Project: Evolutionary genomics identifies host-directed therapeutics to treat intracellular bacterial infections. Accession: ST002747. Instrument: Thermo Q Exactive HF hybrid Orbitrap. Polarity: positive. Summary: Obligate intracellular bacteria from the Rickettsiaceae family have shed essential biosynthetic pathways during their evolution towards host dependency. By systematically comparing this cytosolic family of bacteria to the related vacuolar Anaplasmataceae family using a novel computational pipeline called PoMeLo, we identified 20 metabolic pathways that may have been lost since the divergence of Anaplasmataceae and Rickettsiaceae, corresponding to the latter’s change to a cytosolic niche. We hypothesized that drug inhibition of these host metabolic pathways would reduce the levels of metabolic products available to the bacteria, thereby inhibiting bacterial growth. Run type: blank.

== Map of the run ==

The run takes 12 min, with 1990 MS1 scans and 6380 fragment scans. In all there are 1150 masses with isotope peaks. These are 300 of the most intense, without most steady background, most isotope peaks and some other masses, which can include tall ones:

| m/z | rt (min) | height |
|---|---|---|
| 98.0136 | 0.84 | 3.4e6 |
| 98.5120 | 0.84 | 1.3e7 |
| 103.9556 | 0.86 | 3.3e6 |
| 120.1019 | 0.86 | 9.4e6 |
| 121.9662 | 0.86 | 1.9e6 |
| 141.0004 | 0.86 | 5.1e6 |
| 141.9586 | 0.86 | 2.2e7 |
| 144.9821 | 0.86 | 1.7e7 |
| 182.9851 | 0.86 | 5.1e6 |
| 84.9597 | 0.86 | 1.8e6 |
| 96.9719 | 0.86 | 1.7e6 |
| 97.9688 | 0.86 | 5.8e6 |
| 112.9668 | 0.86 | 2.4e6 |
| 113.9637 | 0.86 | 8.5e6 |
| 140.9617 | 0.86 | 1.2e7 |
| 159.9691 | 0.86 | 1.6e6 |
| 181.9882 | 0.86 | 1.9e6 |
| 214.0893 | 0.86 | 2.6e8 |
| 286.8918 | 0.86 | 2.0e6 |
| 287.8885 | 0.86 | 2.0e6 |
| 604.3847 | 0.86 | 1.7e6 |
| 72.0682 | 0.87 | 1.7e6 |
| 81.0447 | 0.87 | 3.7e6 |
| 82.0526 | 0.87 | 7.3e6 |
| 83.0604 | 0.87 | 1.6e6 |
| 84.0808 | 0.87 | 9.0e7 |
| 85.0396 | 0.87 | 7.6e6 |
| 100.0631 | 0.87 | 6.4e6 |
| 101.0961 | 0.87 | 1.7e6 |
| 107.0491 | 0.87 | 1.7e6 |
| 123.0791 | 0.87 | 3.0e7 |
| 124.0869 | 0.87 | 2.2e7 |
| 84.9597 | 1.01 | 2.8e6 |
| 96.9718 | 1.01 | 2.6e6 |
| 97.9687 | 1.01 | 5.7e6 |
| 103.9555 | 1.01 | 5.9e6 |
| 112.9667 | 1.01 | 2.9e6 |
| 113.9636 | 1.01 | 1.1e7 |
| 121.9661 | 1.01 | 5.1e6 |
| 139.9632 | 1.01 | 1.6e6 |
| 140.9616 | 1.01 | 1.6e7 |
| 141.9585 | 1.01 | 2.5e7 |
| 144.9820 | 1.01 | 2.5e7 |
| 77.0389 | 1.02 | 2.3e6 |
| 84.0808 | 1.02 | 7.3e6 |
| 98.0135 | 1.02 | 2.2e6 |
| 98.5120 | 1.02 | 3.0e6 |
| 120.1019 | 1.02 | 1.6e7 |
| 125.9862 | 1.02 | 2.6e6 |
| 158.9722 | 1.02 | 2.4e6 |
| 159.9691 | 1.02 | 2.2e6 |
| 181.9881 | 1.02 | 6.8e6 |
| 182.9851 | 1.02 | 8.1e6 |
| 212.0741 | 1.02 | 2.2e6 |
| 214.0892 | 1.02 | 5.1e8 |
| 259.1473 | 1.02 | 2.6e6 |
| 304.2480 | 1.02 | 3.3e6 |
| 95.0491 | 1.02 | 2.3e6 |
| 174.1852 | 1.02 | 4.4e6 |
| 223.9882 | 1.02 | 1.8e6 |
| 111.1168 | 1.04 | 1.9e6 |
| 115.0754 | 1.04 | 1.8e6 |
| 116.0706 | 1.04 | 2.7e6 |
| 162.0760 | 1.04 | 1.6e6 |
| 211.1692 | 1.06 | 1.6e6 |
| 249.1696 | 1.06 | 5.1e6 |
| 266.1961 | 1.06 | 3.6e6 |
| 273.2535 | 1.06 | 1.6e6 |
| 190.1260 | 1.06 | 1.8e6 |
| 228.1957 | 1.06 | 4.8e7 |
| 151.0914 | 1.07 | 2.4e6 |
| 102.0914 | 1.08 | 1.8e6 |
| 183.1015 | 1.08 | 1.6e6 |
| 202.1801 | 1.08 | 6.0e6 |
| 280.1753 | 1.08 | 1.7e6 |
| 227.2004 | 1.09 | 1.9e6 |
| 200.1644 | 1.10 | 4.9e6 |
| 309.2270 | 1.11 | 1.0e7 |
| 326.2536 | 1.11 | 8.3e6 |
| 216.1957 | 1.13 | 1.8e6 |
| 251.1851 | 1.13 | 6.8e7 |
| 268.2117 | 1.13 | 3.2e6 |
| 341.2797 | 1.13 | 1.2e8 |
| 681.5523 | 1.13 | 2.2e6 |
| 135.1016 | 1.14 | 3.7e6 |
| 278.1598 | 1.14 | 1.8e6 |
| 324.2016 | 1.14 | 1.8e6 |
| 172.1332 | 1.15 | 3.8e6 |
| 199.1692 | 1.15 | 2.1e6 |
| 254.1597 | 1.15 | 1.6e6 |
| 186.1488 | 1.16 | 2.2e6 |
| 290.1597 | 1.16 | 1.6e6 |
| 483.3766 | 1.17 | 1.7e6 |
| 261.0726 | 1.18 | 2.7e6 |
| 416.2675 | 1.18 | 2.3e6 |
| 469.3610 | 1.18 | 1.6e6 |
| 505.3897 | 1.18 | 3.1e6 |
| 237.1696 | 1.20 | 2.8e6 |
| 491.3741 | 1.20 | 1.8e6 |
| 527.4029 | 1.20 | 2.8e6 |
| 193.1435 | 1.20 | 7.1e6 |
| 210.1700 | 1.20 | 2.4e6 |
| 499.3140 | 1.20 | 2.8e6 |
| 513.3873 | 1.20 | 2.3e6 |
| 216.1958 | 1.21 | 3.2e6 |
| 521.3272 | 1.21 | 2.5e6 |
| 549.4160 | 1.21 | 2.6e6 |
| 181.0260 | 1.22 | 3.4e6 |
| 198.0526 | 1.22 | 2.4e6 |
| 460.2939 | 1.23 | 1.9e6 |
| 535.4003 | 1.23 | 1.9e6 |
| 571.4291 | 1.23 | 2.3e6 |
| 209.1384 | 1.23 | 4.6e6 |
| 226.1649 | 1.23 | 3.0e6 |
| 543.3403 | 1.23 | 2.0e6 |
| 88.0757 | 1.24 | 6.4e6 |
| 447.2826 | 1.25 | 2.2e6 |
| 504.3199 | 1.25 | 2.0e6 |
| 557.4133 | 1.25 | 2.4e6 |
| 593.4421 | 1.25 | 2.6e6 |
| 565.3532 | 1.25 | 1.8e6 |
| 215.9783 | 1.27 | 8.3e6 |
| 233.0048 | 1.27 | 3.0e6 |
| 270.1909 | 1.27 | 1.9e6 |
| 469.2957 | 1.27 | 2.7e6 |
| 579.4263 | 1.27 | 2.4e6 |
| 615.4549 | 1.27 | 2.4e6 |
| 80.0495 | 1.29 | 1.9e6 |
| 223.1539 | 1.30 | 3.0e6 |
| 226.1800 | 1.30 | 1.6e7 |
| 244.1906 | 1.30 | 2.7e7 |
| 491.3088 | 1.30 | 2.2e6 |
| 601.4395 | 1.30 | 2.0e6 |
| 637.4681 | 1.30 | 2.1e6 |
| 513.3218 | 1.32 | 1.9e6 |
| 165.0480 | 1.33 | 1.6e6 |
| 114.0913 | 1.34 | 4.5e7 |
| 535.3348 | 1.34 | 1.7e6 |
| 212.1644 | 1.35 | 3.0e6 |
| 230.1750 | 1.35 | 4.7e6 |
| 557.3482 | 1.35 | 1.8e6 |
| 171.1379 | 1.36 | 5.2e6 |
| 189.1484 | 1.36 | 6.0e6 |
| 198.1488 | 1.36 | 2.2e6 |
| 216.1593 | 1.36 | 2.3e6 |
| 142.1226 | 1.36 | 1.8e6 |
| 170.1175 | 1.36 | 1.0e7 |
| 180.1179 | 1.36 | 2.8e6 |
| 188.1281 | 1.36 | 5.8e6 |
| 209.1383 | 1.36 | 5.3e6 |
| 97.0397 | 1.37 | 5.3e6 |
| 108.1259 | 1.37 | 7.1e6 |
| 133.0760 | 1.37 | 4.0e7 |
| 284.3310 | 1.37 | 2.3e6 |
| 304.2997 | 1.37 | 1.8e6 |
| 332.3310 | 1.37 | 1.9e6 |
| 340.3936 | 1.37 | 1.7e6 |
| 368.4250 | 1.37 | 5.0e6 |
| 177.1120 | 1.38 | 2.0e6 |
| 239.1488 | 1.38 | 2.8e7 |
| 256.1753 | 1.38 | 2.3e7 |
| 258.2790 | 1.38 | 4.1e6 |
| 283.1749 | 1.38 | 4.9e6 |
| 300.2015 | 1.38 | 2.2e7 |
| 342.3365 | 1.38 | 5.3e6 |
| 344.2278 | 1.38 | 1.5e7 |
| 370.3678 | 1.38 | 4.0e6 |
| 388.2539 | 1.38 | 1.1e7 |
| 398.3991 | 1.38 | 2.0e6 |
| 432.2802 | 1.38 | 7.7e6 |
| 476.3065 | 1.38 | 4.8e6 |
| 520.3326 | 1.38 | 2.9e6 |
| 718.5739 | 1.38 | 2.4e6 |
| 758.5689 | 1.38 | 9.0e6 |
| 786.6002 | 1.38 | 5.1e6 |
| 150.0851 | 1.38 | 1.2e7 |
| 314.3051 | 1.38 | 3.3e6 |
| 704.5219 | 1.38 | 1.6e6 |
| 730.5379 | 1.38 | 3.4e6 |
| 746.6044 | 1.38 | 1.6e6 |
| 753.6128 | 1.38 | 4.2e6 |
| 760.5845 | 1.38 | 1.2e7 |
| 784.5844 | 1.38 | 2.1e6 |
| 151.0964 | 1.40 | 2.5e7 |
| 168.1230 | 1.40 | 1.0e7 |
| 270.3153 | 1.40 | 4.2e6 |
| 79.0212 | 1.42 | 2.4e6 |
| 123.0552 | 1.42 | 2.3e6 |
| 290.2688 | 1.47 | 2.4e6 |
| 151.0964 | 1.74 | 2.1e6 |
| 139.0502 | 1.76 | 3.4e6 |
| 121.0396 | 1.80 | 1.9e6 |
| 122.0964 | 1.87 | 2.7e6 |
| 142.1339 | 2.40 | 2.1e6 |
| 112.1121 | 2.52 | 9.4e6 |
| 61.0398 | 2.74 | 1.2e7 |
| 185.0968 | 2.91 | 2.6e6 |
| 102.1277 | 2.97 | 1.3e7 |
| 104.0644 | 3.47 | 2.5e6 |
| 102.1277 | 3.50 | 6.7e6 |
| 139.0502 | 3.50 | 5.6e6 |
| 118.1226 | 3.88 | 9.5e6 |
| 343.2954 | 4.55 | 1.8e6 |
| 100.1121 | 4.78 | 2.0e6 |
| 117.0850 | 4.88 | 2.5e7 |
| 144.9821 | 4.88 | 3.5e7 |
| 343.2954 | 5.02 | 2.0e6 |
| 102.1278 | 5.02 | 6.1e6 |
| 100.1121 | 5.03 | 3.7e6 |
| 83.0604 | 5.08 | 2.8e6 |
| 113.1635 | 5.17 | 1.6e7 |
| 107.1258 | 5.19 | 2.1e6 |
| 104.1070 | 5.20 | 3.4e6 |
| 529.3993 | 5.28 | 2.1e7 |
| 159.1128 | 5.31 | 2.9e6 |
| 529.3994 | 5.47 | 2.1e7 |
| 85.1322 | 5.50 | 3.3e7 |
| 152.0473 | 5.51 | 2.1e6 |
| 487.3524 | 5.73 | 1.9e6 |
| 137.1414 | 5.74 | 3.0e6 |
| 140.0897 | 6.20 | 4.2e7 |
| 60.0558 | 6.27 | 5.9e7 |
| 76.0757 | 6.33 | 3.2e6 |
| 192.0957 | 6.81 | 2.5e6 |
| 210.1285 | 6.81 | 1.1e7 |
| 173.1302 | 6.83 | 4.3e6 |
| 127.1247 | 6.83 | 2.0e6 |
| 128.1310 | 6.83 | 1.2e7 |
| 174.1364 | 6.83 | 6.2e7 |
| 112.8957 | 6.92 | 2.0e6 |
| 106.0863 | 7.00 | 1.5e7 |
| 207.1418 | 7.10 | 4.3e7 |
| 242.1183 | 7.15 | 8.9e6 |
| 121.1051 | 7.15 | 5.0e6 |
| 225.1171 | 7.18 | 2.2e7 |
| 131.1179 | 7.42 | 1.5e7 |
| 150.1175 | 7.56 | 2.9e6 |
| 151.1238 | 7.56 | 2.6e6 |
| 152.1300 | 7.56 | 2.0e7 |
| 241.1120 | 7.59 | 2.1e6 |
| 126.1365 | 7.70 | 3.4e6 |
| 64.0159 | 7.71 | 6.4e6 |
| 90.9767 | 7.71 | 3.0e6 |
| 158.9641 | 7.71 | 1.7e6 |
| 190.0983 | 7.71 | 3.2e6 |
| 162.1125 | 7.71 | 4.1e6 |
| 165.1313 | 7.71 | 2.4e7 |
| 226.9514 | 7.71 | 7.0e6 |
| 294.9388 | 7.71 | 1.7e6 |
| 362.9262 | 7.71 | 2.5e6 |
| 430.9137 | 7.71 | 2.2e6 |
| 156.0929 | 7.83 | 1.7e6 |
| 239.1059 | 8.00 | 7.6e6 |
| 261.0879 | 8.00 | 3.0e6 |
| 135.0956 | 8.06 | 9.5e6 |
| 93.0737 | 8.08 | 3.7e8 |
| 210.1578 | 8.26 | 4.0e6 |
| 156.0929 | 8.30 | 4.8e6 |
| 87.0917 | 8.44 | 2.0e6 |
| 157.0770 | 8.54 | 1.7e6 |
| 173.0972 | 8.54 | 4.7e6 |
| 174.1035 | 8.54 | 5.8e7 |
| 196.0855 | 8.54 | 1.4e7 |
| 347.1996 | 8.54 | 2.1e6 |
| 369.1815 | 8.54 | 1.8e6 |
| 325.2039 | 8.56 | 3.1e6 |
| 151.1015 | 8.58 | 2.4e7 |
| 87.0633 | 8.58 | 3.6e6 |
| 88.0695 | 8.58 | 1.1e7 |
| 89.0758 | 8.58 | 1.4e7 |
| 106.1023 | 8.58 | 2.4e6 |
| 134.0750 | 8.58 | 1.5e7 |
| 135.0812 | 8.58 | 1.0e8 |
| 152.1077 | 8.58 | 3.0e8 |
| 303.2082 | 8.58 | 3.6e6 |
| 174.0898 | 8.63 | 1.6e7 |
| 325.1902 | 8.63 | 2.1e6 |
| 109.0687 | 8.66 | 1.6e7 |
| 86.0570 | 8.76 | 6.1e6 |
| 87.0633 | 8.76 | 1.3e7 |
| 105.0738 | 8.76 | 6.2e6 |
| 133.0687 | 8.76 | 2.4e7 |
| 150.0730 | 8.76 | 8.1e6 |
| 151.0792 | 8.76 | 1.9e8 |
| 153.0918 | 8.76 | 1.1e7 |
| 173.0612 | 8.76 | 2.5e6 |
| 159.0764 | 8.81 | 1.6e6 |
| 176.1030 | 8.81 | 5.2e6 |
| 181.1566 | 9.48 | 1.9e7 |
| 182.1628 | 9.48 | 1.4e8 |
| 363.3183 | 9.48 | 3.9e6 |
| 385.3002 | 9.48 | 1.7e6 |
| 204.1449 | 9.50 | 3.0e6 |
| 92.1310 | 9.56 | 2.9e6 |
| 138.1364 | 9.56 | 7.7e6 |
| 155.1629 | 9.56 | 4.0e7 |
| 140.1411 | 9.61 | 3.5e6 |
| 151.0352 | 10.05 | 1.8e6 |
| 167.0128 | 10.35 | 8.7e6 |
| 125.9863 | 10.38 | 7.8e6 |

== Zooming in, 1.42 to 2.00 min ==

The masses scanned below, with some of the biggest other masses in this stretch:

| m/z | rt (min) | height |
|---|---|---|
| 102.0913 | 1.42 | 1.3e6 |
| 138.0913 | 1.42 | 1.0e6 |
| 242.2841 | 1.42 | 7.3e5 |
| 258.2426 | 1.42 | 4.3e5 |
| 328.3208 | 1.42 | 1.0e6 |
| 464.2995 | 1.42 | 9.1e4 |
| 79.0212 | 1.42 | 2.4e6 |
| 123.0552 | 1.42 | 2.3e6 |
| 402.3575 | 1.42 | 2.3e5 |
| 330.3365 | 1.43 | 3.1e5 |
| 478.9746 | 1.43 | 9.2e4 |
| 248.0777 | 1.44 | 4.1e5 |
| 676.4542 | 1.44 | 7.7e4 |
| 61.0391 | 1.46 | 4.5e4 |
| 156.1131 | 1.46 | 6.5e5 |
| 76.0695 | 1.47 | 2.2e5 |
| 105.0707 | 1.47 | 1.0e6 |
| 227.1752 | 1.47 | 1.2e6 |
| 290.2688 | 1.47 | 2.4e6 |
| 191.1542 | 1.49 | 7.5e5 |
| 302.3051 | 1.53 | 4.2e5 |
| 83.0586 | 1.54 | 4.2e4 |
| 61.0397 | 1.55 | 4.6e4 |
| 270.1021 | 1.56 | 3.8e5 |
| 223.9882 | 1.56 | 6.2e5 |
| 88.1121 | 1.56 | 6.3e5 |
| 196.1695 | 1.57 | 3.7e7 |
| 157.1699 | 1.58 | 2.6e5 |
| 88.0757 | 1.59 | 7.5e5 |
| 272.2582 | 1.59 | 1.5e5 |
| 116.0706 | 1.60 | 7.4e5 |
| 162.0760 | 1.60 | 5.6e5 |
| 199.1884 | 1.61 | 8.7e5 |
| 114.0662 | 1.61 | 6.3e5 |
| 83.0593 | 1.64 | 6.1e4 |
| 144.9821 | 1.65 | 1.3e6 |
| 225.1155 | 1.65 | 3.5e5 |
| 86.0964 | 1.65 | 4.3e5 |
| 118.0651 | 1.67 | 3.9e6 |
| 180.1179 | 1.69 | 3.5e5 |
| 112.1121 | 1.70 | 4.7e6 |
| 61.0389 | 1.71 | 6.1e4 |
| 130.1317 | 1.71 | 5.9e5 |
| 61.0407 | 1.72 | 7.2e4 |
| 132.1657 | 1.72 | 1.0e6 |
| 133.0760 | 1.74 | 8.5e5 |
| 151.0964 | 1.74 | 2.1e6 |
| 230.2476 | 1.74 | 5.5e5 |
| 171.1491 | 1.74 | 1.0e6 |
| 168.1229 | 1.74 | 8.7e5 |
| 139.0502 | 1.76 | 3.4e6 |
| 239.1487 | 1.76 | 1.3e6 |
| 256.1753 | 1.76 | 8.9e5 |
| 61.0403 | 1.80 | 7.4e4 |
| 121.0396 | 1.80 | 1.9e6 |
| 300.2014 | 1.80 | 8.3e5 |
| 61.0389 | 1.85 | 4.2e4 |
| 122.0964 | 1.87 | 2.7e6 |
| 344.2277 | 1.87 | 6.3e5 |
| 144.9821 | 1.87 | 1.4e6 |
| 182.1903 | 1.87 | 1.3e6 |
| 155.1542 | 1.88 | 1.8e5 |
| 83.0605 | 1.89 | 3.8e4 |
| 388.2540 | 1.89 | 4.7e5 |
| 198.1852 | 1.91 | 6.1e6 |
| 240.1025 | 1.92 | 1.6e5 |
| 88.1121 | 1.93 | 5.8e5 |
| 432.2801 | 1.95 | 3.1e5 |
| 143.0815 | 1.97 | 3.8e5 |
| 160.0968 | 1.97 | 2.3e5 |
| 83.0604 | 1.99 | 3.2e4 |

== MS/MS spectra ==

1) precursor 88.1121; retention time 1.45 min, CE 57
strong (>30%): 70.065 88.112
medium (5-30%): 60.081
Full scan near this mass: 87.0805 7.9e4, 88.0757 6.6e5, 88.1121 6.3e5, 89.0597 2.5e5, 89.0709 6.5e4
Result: Ion C5H14N+, likely [M+H]+ of C5H13N; structure open. The spectrum may be mixed.

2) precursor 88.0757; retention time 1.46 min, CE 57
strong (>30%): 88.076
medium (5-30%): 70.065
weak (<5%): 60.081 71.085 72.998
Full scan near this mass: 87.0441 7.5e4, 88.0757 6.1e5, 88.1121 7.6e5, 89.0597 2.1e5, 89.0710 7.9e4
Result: Ion C4H10NO+, likely [M+H]+ of C4H9NO; structure open.
Peak assignments: 88.076: precursor | 70.065: C4H8N+ | 60.081: C3H10N+
Candidates for C4H9NO [M+H]+, with the chance of each: 14% Morpholine, C1COCCN1 | 8% 2-(1-Aziridinyl)ethanol, OCCN1CC1 | 5% Isobutyramide, CC(C)C(N)=O | 73% something else

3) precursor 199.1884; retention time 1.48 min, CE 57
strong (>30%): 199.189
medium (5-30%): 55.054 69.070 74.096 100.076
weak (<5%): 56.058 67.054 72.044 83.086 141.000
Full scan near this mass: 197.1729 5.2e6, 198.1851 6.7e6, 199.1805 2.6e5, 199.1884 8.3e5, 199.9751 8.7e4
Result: [M+H]+ of C12H23NO; best candidate, uncertain: Azacyclotridecan-2-one, O=C1CCCCCCCCCCCN1. The selected precursor is its M+1 isotope peak.

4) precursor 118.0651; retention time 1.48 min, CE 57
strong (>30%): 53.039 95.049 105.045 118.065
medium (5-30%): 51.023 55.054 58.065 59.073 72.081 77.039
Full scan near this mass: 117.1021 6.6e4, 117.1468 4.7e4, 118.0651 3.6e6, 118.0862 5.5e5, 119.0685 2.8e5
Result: Ion formula C8H8N+; adduct and structure open.

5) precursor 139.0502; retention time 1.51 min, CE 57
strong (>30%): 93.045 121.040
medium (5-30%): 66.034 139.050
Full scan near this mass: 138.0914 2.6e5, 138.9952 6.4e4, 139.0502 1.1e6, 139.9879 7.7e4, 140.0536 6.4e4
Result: [M+H]+ of C6H6N2O2; probably Urocanic acid, O=C(O)C=Cc1cnc[nH]1 or a near isomer.
Peak assignments: 139.050: precursor | 121.040: C6H5N2O+ | 93.045: C5H5N2+ | 66.034: C4H4N+
Candidates for C6H6N2O2 [M+H]+, with the chance of each: 39% Urocanic acid, O=C(O)C=Cc1cnc[nH]1 | 61% something else

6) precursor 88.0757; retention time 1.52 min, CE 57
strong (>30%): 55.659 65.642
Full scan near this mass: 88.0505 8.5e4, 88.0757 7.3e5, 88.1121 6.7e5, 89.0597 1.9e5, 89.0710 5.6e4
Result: Ion formula C4H10NO+; adduct and structure open. This scan alone may not settle the call. Much of the strong signal is not assigned to this ion. The spectrum may be mixed.

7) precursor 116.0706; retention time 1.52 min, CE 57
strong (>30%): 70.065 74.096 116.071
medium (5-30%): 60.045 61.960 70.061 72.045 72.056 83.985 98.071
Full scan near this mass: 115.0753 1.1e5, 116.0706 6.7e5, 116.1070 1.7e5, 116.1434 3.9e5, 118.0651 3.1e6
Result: Ion formula C5H10NO2+; adduct and structure open.
Peak assignments: 116.071: precursor | 72.045: C3H6NO+ | 70.065: C4H8N+ | 60.045: C2H6NO+

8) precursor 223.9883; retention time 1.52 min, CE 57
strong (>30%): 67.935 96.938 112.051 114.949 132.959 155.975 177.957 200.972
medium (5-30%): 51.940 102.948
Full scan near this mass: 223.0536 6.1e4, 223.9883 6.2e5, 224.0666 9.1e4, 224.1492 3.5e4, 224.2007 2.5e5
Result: Likely inorganic or metal-containing ion.

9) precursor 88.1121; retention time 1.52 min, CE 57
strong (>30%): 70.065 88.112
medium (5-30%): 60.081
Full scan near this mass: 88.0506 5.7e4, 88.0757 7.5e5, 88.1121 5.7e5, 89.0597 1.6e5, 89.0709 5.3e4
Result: Ion C5H14N+, likely [M+H]+ of C5H13N; structure open. The spectrum may be mixed.

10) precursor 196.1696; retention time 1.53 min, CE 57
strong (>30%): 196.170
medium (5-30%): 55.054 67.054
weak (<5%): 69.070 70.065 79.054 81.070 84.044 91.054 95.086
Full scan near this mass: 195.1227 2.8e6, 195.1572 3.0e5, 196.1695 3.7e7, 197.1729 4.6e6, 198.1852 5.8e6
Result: Ion C12H22NO+, likely [M+H]+ of C12H21NO; structure open.
Peak assignments: 196.170: precursor | 95.086: C7H11+ | 91.054: C7H7+ | 84.044: C4H6NO+ | 81.070: C6H9+ | 79.054: C6H7+ | 70.065: C4H8N+ | 69.070: C5H9+ | 67.054: C5H7+ | 55.054: C4H7+
Candidates for C12H21NO [M+H]+, with the chance of each: 16% 5-[(E)-oct-1-enyl]pyrrolidin-2-one, CCCCCCC=CC1CCC(=O)N1 | 84% something else

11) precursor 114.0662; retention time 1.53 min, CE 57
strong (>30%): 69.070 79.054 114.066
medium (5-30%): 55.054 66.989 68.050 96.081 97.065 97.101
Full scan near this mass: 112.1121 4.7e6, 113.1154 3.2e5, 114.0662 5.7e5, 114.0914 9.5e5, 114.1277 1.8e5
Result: Best ion formula, uncertain: C4H8N3O+. The spectrum may be mixed.

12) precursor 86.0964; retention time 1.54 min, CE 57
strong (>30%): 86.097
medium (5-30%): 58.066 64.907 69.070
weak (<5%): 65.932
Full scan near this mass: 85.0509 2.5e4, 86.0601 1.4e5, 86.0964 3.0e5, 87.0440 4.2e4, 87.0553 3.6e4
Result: Ion formula C5H12N+; adduct and structure open. May be an in-source fragment.
Peak assignments: 86.097: precursor | 69.070: C5H9+ | 58.066: C3H8N+

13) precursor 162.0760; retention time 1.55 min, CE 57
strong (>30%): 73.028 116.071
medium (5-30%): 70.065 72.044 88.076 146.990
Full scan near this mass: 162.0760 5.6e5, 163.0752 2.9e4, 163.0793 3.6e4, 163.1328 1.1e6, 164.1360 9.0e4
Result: Ion C6H12NO4+, likely [M+H]+ of C6H11NO4; structure open.
Peak assignments: 116.071: C5H10NO2+ | 88.076: C4H10NO+ | 73.028: C3H5O2+ | 72.044: C3H6NO+ | 70.065: C4H8N+

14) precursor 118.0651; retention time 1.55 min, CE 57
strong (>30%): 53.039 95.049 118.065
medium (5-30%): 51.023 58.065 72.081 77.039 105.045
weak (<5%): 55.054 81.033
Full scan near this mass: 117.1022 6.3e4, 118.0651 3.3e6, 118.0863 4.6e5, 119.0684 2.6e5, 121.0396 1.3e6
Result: Ion formula C8H8N+; adduct and structure open.

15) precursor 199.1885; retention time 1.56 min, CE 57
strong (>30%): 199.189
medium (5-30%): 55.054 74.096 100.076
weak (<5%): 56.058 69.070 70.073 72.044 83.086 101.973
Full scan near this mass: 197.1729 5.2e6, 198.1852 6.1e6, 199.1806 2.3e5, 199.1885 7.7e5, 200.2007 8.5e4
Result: Likely Azacyclotridecan-2-one, O=C1CCCCCCCCCCCN1 (C12H23NO, [M+H]+). The selected precursor is its M+1 isotope peak.

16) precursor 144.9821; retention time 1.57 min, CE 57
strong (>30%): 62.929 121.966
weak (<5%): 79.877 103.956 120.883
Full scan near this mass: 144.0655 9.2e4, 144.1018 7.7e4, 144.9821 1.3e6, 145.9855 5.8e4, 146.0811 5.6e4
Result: Likely inorganic or metal-containing ion.

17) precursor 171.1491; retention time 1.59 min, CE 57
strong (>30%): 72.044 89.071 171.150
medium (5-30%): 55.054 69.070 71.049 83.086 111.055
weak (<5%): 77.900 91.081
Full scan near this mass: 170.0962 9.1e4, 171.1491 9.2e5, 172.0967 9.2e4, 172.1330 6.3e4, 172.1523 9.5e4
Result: Ion C9H19N2O+, likely [M+H]+ of C9H18N2O; structure open.
Peak assignments: 171.150: precursor | 89.071: C3H9N2O+ | 83.086: C6H11+ | 72.044: C3H6NO+ | 71.049: C4H7O+ | 69.070: C5H9+ | 55.054: C4H7+
Candidates for C9H18N2O [M+H]+, with the chance of each: 28% 3-Cyclohexyl-1,1-dimethylurea, CN(C)C(=O)NC1CCCCC1 | 72% something else

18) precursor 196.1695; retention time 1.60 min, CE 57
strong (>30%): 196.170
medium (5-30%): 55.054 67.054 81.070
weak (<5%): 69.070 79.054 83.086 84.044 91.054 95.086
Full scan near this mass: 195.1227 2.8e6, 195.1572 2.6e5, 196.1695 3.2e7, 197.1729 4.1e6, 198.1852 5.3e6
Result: Ion C12H22NO+, likely [M+H]+ of C12H21NO; structure open.
Peak assignments: 196.170: precursor | 95.086: C7H11+ | 91.054: C7H7+ | 84.044: C4H6NO+ | 83.086: C6H11+ | 81.070: C6H9+ | 79.054: C6H7+ | 69.070: C5H9+ | 67.054: C5H7+ | 55.054: C4H7+
Candidates for C12H21NO [M+H]+, with the chance of each: 16% 5-[(E)-oct-1-enyl]pyrrolidin-2-one, CCCCCCC=CC1CCC(=O)N1 | 84% something else

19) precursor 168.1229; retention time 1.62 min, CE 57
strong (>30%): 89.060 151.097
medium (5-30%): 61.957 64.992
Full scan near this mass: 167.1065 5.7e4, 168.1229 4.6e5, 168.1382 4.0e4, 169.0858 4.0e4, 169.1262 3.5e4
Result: Ion formula C6H18NO4+; adduct and structure open.
Peak assignments: 151.097: C6H15O4+ | 89.060: C4H9O2+
Candidates for C6H14O4 [M+NH4]+, with the chance of each: 37% Triethylene glycol, OCCOCCOCCO | 63% something else

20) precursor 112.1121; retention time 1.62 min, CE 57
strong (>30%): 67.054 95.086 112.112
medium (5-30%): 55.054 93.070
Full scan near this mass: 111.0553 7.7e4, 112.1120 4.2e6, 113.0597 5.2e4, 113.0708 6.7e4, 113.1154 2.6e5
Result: Ion formula C7H14N+; adduct and structure open.
Peak assignments: 112.112: precursor | 95.086: C7H11+ | 67.054: C5H7+ | 55.054: C4H7+

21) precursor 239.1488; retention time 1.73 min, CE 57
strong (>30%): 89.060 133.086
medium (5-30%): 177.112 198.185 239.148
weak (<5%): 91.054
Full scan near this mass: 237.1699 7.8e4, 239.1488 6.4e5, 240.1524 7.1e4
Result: Ion formula C10H23O6+; adduct and structure open.
Peak assignments: 239.148: precursor | 177.112: C8H17O4+ | 133.086: C6H13O3+ | 91.054: C7H7+ | 89.060: C4H9O2+

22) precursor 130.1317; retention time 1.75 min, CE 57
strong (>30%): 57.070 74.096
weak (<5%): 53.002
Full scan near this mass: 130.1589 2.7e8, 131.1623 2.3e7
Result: No confident formula. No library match. The spectrum may be mixed.

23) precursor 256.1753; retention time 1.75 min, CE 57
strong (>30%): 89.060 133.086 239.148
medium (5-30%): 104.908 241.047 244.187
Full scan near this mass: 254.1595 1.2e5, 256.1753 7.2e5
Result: Likely pentaethylene glycol, OCCOCCOCCOCCOCCO (C10H22O6, [M+NH4]+). Class: Organooxygen compounds.
Peak assignments: 239.148: C10H23O6+ | 133.086: C6H13O3+ from *CCOCCOCCO | 89.060: C4H9O2+ from *CCOCCO
Candidates for C10H22O6 [M+NH4]+, with the chance of each: 89% pentaethylene glycol, OCCOCCOCCOCCOCCO | 11% something else

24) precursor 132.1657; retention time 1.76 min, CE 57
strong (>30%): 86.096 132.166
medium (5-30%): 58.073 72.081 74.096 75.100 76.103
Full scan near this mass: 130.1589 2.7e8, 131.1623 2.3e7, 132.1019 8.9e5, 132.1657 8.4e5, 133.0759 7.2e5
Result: No confident formula. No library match. The spectrum may be mixed.

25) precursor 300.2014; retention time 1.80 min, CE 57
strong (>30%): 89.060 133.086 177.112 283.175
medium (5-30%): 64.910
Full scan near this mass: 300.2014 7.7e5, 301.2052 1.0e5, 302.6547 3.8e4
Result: [M+NH4]+ of C12H26O7: Hexaethylene glycol, OCCOCCOCCOCCOCCOCCO.
Peak assignments: 283.175: C12H27O7+ | 133.086: C6H13O3+ from *CCOCCOCCO | 89.060: C4H9O2+ from *CCOCCO
Candidates for C12H26O7 [M+NH4]+, with the chance of each: 93% Hexaethylene glycol, OCCOCCOCCOCCOCCOCCO | 7% something else

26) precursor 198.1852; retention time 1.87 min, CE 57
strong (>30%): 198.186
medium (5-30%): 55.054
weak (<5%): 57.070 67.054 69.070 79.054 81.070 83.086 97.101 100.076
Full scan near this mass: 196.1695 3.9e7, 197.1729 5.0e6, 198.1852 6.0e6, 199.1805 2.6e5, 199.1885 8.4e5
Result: Ion formula C12H24NO+; adduct and structure open.
Peak assignments: 198.186: precursor | 100.076: C5H10NO+ | 97.101: C7H13+ | 83.086: C6H11+ | 81.070: C6H9+ | 79.054: C6H7+ | 69.070: C5H9+ | 67.054: C5H7+ | 57.070: C4H9+ | 55.054: C4H7+
Candidates, with the chance of each: 46% Azacyclotridecan-2-one, O=C1CCCCCCCCCCCN1 as [M+H]+ | 3% 5-aminododecanoic acid, CCCCCCCC(N)CCCC(=O)O as [M+H-H2O]+ | 51% something else

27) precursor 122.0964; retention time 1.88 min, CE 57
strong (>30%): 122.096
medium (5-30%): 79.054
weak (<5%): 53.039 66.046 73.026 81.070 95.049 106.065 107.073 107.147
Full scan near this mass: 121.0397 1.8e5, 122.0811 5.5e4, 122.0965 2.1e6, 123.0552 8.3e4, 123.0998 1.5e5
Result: Ion C8H12N+, likely [M+H]+ of C8H11N; structure open.
Peak assignments: 122.096: precursor | 107.073: C7H9N+• | 106.065: C7H8N+ | 81.070: C6H9+ | 79.054: C6H7+ | 53.039: C4H5+
Candidates for C8H11N [M+H]+, with the chance of each: 51% 2,4,6-Trimethylpyridine, Cc1cc(C)nc(C)c1 | 6% 2,3,6-trimethylpyridine, Cc1ccc(C)c(C)n1 | 43% something else

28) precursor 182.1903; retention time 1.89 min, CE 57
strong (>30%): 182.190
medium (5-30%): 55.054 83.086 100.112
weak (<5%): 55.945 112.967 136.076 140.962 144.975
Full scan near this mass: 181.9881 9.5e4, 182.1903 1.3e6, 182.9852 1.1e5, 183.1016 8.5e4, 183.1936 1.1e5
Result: Ion formula C12H24N+; adduct and structure open.
Peak assignments: 182.190: precursor | 100.112: C6H14N+ | 83.086: C6H11+ | 55.054: C4H7+

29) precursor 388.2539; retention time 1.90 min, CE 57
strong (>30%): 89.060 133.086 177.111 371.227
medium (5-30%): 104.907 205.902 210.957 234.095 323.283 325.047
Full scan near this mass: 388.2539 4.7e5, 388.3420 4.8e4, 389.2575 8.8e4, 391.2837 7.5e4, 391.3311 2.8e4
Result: Likely Octaethylene glycol, OCCOCCOCCOCCOCCOCCOCCOCCO (C16H34O9, [M+NH4]+).
Peak assignments: 371.227: C16H35O9+ | 177.111: C8H17O4+ from *CCOCCOCCOCCO | 133.086: C6H13O3+ from *CCOCCOCCO | 89.060: C4H9O2+ from *CCOCCO
Candidates for C16H34O9 [M+NH4]+, with the chance of each: 77% Octaethylene glycol, OCCOCCOCCOCCOCCOCCOCCOCCO | 23% something else

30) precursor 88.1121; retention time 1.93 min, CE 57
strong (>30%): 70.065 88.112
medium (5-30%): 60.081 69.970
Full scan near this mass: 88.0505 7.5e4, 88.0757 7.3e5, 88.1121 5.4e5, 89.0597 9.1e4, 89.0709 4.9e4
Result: Ion formula C5H14N+; adduct and structure open. May be an in-source fragment. The spectrum may be mixed.

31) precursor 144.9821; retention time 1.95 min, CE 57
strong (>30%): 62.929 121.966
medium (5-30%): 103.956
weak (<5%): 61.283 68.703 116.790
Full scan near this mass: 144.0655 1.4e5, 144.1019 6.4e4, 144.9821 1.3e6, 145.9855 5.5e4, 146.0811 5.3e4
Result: Likely inorganic or metal-containing ion.

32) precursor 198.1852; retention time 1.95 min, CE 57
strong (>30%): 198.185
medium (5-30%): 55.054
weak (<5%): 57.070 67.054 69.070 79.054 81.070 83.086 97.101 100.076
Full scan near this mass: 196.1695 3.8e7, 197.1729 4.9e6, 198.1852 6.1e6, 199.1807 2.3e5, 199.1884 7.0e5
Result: [M+H]+ of Azacyclotridecan-2-one (C12H23NO); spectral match. O=C1CCCCCCCCCCCN1 The spectrum does not separate it from N-Octyl-2-pyrrolidone (CCCCCCCCN1CCCC1=O).
Peak assignments: 198.185: precursor | 100.076: C5H10NO+ | 97.101: C7H13+ | 83.086: C6H11+ | 81.070: C6H9+ | 79.054: C6H7+ | 69.070: C5H9+ | 67.054: C5H7+ | 57.070: C4H9+ | 55.054: C4H7+

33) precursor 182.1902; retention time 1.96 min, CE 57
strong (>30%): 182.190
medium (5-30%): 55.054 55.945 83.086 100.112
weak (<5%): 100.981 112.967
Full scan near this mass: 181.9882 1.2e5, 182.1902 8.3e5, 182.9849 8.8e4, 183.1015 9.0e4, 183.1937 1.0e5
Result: Ion formula C12H24N+; adduct and structure open.
Peak assignments: 182.190: precursor | 100.112: C6H14N+ | 83.086: C6H11+ | 55.054: C4H7+

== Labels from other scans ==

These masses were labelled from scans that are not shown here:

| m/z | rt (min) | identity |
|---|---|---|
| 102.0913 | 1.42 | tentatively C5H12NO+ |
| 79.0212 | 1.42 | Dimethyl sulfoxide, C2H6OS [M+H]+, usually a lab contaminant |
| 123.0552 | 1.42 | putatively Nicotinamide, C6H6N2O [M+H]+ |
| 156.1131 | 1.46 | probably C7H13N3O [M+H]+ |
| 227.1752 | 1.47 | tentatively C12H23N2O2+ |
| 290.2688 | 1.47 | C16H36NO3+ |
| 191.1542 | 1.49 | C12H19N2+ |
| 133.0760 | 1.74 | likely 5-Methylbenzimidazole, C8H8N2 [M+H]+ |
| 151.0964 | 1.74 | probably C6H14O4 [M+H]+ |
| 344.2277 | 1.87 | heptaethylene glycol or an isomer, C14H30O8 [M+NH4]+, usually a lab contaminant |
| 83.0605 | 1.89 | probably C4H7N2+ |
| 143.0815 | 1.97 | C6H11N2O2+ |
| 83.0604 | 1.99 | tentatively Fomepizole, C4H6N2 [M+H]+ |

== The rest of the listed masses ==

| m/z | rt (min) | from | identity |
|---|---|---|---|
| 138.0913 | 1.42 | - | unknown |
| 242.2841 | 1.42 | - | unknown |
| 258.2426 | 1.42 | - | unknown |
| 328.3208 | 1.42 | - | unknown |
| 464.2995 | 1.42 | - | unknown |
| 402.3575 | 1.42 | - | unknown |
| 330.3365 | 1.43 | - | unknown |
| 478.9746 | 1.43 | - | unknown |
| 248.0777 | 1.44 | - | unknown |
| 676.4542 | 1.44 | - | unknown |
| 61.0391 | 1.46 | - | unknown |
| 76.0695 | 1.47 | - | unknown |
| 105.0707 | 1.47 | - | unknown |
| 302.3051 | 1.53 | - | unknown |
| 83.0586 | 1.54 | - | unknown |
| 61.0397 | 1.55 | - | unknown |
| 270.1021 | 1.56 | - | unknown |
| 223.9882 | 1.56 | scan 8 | probably an inorganic or metal-containing ion |
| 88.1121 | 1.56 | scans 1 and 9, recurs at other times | probably C5H13N [M+H]+ (the spectrum may be mixed) (perhaps background, or a peak's tail) |
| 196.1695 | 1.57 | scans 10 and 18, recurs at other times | probably C12H21NO [M+H]+ (perhaps background, or a peak's tail) |
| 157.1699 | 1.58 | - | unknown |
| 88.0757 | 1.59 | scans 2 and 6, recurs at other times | probably C4H9NO [M+H]+ (perhaps background, or a peak's tail) |
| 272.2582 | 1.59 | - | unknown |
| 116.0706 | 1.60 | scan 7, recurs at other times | C5H10NO2+ (perhaps background, or a peak's tail) |
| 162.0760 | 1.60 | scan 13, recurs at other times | probably C6H11NO4 [M+H]+ (perhaps background, or a peak's tail) |
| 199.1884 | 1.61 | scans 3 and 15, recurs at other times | perhaps an isotope peak of C12H24NO+ (perhaps background, or a peak's tail) |
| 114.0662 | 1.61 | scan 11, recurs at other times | tentatively C4H8N3O+ (the spectrum may be mixed) (perhaps background, or a peak's tail) |
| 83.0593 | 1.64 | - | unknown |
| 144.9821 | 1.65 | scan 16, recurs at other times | probably an inorganic or metal-containing ion (perhaps background, or a peak's tail) |
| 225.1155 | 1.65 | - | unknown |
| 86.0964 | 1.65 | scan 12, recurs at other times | C5H12N+ (perhaps background, or a peak's tail) |
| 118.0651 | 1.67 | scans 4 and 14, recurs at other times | probably C8H8N+ (perhaps background, or a peak's tail) |
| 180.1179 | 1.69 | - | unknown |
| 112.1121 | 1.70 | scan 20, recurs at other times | C7H14N+ (perhaps background, or a peak's tail) |
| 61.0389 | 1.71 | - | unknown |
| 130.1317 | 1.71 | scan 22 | unknown |
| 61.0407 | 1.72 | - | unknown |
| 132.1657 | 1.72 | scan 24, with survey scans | probably an isotope peak of 130.1589 |
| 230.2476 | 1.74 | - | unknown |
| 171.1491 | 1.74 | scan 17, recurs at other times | probably C9H18N2O [M+H]+ (perhaps background, or a peak's tail) |
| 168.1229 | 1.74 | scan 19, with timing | probably [M+NH4]+ of the molecule that gives 151.0964 (C6H14O4) |
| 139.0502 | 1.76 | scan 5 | likely Urocanic acid or an isomer, C6H6N2O2 [M+H]+ |
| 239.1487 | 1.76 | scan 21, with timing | probably [M+H]+ of the molecule that gives 256.1753 (likely pentaethylene glycol), usually a lab contaminant |
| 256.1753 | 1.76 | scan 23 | likely pentaethylene glycol, C10H22O6 [M+NH4]+, usually a lab contaminant |
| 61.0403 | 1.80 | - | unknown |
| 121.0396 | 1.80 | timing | probably [M+H-H2O]+ of the molecule that gives 139.0502 (likely Urocanic acid or an isomer) |
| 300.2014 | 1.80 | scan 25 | Hexaethylene glycol, C12H26O7 [M+NH4]+, usually a lab contaminant |
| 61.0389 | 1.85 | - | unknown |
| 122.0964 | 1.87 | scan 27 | probably C8H11N [M+H]+ |
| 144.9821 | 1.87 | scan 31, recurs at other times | probably an inorganic or metal-containing ion (perhaps background, or a peak's tail) |
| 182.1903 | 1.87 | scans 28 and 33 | C12H24N+ |
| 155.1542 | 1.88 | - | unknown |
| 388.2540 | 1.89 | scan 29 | likely Octaethylene glycol, C16H34O9 [M+NH4]+, usually a lab contaminant |
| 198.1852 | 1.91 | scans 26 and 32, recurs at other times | putatively Azacyclotridecan-2-one or an isomer, C12H23NO [M+H]+, usually a lab contaminant (perhaps background, or a peak's tail) |
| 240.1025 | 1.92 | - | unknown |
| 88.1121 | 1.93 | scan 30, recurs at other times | probably C5H14N+ (the spectrum may be mixed) (perhaps background, or a peak's tail) |
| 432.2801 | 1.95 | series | likely a PEG-type polymer or detergent, one of a series with steps of C2H4O |
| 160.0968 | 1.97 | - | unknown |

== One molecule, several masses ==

- At 1.74 min, 2 masses probably come from one molecule, C6H14O4: 151.0964 [M+H]+ and 168.1229 [M+NH4]+.
- At 1.76 min, 2 masses probably come from one molecule, likely Urocanic acid or an isomer (C6H6N2O2): 139.0502 [M+H]+ and 121.0396 [M+H-H2O]+.
- At 1.76 min, 2 masses probably come from one molecule, likely pentaethylene glycol (C10H22O6), usually a lab contaminant: 256.1753 [M+NH4]+ and 239.1487 [M+H]+.